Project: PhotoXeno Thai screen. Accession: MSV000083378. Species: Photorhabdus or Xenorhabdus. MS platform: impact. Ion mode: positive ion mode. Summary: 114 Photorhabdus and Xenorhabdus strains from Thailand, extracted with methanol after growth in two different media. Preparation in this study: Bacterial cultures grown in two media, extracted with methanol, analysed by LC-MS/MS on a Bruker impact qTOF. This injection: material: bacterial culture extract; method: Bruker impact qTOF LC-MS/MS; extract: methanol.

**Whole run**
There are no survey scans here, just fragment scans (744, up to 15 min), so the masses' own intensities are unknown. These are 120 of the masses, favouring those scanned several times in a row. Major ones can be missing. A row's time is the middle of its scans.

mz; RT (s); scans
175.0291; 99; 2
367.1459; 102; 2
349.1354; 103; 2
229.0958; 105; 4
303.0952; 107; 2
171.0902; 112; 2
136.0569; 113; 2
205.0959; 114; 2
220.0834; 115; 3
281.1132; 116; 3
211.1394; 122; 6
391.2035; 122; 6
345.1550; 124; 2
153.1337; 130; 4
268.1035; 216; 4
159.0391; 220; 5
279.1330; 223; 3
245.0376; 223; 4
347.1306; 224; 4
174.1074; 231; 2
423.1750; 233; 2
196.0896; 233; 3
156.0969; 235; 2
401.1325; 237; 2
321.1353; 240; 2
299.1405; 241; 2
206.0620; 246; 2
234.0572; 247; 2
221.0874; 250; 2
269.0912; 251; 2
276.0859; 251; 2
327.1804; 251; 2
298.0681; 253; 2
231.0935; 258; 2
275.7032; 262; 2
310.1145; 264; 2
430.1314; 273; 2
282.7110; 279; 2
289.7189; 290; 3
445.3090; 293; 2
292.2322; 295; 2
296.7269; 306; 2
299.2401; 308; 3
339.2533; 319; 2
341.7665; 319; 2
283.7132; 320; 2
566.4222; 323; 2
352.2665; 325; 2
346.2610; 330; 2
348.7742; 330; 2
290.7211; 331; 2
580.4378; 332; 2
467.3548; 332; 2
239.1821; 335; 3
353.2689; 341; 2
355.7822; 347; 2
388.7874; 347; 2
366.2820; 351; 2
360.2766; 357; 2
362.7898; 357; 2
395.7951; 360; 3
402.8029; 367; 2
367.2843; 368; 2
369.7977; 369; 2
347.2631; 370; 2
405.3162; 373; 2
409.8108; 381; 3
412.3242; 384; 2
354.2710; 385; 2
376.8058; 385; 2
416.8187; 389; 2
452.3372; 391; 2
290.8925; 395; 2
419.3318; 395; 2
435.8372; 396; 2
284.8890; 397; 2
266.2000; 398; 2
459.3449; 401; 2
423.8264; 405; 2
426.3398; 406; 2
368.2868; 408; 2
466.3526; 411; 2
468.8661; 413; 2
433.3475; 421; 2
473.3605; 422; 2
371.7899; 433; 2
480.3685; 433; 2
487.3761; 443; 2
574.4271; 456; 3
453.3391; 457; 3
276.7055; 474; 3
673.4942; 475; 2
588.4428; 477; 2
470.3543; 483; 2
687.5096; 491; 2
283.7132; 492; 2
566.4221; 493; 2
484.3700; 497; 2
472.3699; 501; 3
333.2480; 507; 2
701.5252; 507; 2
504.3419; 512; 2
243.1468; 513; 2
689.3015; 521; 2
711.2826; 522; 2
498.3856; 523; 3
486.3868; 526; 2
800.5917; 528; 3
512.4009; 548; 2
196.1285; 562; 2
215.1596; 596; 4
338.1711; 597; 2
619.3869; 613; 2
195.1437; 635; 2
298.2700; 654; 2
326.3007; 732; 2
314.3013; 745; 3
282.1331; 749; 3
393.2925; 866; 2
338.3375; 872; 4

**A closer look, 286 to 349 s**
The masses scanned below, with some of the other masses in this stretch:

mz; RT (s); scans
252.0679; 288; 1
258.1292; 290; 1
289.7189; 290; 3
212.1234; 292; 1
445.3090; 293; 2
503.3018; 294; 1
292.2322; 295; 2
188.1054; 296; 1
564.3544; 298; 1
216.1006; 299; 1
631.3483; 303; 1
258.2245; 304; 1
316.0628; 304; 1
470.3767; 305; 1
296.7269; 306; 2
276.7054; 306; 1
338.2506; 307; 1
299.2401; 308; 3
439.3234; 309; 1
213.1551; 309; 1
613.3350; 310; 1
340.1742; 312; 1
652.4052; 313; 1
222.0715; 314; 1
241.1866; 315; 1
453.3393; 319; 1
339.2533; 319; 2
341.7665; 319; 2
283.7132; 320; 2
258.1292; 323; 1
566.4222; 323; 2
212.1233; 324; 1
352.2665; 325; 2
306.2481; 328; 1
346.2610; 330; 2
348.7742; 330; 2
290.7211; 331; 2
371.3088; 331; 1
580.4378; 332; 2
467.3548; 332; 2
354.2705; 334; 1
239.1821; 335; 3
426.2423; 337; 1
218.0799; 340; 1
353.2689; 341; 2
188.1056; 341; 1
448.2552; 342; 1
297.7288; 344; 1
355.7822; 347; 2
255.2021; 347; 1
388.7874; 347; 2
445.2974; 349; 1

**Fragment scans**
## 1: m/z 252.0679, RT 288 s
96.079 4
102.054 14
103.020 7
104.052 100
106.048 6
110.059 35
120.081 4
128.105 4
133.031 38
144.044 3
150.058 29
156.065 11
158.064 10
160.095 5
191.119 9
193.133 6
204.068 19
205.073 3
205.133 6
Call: Tentative formulas, best first: C12H14NO3S+ 0.86; C9H18NO3S2+ 0.14. The first would be C12H13NO3S as [M+H]+. Under C12H14NO3S+: assigned product ions: 156.065 C7H10NO3+, 133.031 C5H9O2S+, 120.081 C8H10N+, 110.059 C6H8NO+, 106.048 C3H8NO3+, 104.052 C4H10NS+, 103.020 C4H7OS+, 102.054 C4H8NO2+, 96.079 C6H10N+.

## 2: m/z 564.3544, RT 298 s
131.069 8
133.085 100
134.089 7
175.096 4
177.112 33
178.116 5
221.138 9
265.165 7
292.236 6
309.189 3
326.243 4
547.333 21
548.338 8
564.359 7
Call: [M+NH4]+ of C24H50O13, probably dodecaethylene glycol, OCCOCCOCCOCCOCCOCCOCCOCCOCCOCCOCCOCCO. Confidence 0.87. Class: Organooxygen compounds.
Fragment ions:
  131.069: C6H11O3+
  133.085: C6H13O3+ (*CCOCCOCCO)
  175.096: C8H15O4+
  177.112: C8H17O4+ (*CCOCCOCCOCCO)
  221.138: C10H21O5+ (*CCOCCOCCOCCOCCO)
  265.165: C12H25O6+ (*CCOCCOCCOCCOCCOCCO)
  547.333: C24H51O13+ (NH3 lost)
  564.359: precursor
Structure candidates for C24H50O13 [M+NH4]+, most likely first:
  dodecaethylene glycol, OCCOCCOCCOCCOCCOCCOCCOCCOCCOCCOCCOCCO: 87%
  none of these: 13%

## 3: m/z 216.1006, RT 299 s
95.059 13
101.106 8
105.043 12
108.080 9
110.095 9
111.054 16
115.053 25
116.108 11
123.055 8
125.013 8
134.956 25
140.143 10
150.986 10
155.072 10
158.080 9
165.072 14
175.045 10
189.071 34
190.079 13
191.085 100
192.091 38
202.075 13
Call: Low-mass fragments fit 101.106 C5H13N2+.

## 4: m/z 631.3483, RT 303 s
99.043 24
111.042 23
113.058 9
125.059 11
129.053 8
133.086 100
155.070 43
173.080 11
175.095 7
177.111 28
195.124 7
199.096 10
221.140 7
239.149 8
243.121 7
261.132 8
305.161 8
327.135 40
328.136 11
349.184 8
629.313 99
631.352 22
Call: Best ion formula, uncertain: C28H55O15+. Confidence 0.68.
Fragment ions:
  99.043: C5H7O2+
  111.042: C6H7O2+
  113.058: C6H9O2+
  125.059: C7H9O2+
  129.053: C6H9O3+
  133.086: C6H13O3+
  155.070: C8H11O3+
  173.080: C8H13O4+
  175.095: C8H15O4+
  177.111: C8H17O4+
  195.124: C8H19O5+
  199.096: C10H15O4+
  239.149: C10H23O6+
  243.121: C12H19O5+
  261.132: C12H21O6+
  305.161: C14H25O7+
  327.135: C23H19O2+
  349.184: C16H29O8+
  631.352: precursor
Structure candidates for C28H54O15 [M+H]+, most likely first:
  O=C(CCCCC(=O)OCCOCCOCCOCCOCCOCCO)OCCOCCOCCOCCOCCO (in silico): 15%
  none of these: 85%

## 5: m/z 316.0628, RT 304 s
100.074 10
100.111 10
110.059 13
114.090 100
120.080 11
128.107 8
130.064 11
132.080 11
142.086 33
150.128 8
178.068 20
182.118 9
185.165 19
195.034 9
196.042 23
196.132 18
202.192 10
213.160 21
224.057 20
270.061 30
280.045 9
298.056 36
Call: Tentative formulas, best first: C12H14NO9+ 0.86. Under C12H14NO9+: fragment formulas: 298.056 C12H12NO8+, 280.045 C12H10NO7+, 270.061 C11H12NO7+, 224.057 C10H10NO5+, 196.042 C5H10NO7+, 132.080 C9H10N+, 130.064 C9H8N+, 120.080 C8H10N+, 110.059 C6H8NO+, 100.074 C5H10NO+.

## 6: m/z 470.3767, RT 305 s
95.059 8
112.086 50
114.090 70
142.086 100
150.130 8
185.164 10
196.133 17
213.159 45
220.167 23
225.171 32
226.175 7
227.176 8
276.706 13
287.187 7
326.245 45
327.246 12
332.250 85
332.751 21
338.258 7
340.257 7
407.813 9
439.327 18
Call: Tentative formulas, best first: C27H52NO5+ 0.10.

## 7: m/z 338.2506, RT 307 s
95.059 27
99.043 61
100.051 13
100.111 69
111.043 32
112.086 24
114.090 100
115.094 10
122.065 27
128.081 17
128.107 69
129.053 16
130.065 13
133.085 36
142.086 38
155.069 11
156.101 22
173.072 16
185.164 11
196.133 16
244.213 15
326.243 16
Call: Low-mass fragments fit 100.111 C6H14N+. Tentative formulas, best first: C16H36NO6+ 0.25.

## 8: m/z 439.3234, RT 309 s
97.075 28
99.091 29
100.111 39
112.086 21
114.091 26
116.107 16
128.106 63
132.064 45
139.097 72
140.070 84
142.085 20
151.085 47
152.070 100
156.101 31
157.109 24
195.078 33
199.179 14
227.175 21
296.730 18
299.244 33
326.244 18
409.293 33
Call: Low-mass fragments fit 132.064 C5H10NO3+, 100.111 C6H14N+, 99.091 C5H11N2+.

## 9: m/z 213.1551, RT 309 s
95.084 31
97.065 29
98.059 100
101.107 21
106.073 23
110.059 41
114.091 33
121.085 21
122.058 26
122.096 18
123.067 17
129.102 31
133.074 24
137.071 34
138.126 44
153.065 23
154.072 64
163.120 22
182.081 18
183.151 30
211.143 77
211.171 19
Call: Low-mass fragments fit 101.107 C5H13N2+.

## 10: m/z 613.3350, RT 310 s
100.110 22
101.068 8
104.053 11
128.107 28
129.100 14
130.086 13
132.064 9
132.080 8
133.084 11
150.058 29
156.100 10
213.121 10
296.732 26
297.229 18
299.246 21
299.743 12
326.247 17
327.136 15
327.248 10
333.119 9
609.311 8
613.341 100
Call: Best ion formula, uncertain: C26H54NaO14+. This ion alone may not settle the call. Much of the strong signal is not assigned to this ion.

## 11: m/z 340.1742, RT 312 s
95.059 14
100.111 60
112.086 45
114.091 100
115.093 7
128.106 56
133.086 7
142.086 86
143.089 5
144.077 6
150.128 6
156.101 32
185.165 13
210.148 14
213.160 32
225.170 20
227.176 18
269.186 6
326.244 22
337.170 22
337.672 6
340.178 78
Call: Low-mass fragments fit 150.128 C10H16N+, 100.111 C6H14N+.

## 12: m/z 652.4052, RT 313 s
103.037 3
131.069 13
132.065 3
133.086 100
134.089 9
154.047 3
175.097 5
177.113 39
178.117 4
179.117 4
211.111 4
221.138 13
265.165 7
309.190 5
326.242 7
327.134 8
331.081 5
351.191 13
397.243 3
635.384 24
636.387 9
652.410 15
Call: Tentatively HO-PEG14-OH, OCCOCCOCCOCCOCCOCCOCCOCCOCCOCCOCCOCCOCCOCCO (C28H58O15, [M+NH4]+). Confidence 0.50.
Fragment ions:
  131.069: C6H11O3+
  133.086: C6H13O3+
  175.097: C8H15O4+
  177.113: C8H17O4+
  211.111: C15H15O+
  221.138: C10H21O5+
  265.165: C12H25O6+
  309.190: C14H29O7+
  351.191: C23H27O3+
  635.384: C28H59O15+ (NH3 lost)
  652.410: precursor
Structure candidates for C28H58O15 [M+NH4]+, most likely first:
  HO-PEG14-OH, OCCOCCOCCOCCOCCOCCOCCOCCOCCOCCOCCOCCOCCOCCO: 50%
  none of these: 50%

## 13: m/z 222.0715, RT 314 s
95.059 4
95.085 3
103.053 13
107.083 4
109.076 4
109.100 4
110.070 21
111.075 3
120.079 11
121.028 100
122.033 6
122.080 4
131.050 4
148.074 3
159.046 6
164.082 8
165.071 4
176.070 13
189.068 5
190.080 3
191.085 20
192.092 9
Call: Ion C11H12NO4+, likely [M+H]+ of C11H11NO4; structure open. Confidence 0.77.
Fragment ions:
  103.053: C8H7+
  107.083: C8H11+
  120.079: C8H10N+
  121.028: C7H5O2+
  176.070: C10H10NO2+ (CH2O2 lost)

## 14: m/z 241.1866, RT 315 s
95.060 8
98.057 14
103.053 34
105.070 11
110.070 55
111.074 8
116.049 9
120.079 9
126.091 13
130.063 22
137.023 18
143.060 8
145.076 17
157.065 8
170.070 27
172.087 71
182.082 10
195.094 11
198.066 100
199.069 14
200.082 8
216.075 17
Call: Not annotated.

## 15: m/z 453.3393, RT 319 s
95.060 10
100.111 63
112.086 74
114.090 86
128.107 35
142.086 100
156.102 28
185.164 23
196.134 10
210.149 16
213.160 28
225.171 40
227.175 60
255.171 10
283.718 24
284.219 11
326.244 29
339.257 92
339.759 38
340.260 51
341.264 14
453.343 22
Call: Best ion formula, uncertain: C23H49O8+. Possibly formed in the source. Much of the strong signal is not assigned to this ion.

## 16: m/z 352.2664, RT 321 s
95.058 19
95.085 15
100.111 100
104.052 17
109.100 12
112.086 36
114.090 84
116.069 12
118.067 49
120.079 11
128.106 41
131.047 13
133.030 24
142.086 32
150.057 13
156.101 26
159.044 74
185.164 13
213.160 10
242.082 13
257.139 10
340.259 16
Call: Low-mass fragments fit 116.069 C5H10NO2+, 100.111 C6H14N+.

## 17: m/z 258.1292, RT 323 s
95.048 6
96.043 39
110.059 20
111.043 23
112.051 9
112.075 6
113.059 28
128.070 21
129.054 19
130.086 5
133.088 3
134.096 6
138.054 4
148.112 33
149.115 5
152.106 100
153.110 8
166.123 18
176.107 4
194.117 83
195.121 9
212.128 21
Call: Ion C12H20NO5+, likely [M+H]+ of C12H19NO5; structure open. Confidence 0.73.
Fragment ions:
  95.048: C6H7O+
  96.043: C5H6NO+
  110.059: C6H8NO+
  111.043: C6H7O2+
  112.075: C6H10NO+
  113.059: C6H9O2+
  128.070: C6H10NO2+
  129.054: C6H9O3+
  130.086: C6H12NO2+
  134.096: C9H12N+
  138.054: C7H8NO2+
  148.112: C10H14N+
  152.106: C9H14NO+
  166.123: C10H16NO+ (C2H4O4 lost)
  176.107: C11H14NO+
  194.117: C11H16NO2+ (CH2O2 + H2O lost)
  212.128: C11H18NO3+ (CH2O2 lost)

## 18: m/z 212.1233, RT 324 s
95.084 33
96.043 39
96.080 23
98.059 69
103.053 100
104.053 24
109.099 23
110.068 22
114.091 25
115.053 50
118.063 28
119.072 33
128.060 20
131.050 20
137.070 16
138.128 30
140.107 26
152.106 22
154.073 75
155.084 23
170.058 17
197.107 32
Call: Low-mass fragments fit 138.128 C9H16N+.

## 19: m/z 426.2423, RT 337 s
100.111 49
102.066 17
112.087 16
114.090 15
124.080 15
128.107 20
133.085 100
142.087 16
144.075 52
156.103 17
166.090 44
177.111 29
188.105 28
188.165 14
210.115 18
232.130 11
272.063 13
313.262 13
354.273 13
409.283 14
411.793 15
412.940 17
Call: Low-mass fragments fit 100.111 C6H14N+.

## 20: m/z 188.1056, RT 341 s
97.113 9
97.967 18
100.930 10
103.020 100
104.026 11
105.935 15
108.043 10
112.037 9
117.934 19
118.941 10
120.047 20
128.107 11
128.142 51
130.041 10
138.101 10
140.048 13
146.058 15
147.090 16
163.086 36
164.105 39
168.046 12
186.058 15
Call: Neutral losses: C3H6 to 146.058.

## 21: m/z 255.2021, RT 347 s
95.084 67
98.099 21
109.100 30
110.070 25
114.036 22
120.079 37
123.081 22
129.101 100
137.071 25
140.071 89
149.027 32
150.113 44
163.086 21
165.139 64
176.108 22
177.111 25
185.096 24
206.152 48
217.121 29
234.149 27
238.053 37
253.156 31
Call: No annotation.

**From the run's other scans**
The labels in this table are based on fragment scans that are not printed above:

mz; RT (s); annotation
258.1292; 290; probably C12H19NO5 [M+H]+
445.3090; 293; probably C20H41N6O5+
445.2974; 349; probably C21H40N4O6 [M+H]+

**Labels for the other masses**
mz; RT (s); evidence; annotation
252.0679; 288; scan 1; no label
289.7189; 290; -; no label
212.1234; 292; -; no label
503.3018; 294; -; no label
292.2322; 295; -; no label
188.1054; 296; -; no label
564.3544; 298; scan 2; likely dodecaethylene glycol, C24H50O13 [M+NH4]+, usually a lab contaminant
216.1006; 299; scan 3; no label
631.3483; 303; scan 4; tentatively C28H55O15+
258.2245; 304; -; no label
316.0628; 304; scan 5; no label
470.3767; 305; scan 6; no label
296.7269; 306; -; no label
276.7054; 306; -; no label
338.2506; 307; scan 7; no label
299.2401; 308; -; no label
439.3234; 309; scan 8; no label
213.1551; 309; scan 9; no label
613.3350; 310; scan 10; tentatively C26H54NaO14+ (the spectrum may be mixed)
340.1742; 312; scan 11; no label
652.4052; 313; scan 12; tentatively HO-PEG14-OH, C28H58O15 [M+NH4]+, usually a lab contaminant
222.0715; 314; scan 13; probably C11H11NO4 [M+H]+
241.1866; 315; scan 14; no label
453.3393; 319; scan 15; tentatively C23H49O8+ (the spectrum may be mixed)
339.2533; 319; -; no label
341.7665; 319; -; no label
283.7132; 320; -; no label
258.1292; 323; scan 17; probably C12H19NO5 [M+H]+
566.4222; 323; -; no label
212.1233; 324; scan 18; no label
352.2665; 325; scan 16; no label
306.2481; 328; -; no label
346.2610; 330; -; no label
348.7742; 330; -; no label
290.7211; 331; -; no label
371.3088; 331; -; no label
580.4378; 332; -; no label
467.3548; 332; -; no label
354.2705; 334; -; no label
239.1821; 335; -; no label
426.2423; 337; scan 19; no label
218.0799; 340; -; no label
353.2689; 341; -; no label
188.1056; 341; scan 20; no label
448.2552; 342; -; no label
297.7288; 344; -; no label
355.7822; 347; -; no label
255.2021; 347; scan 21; no label
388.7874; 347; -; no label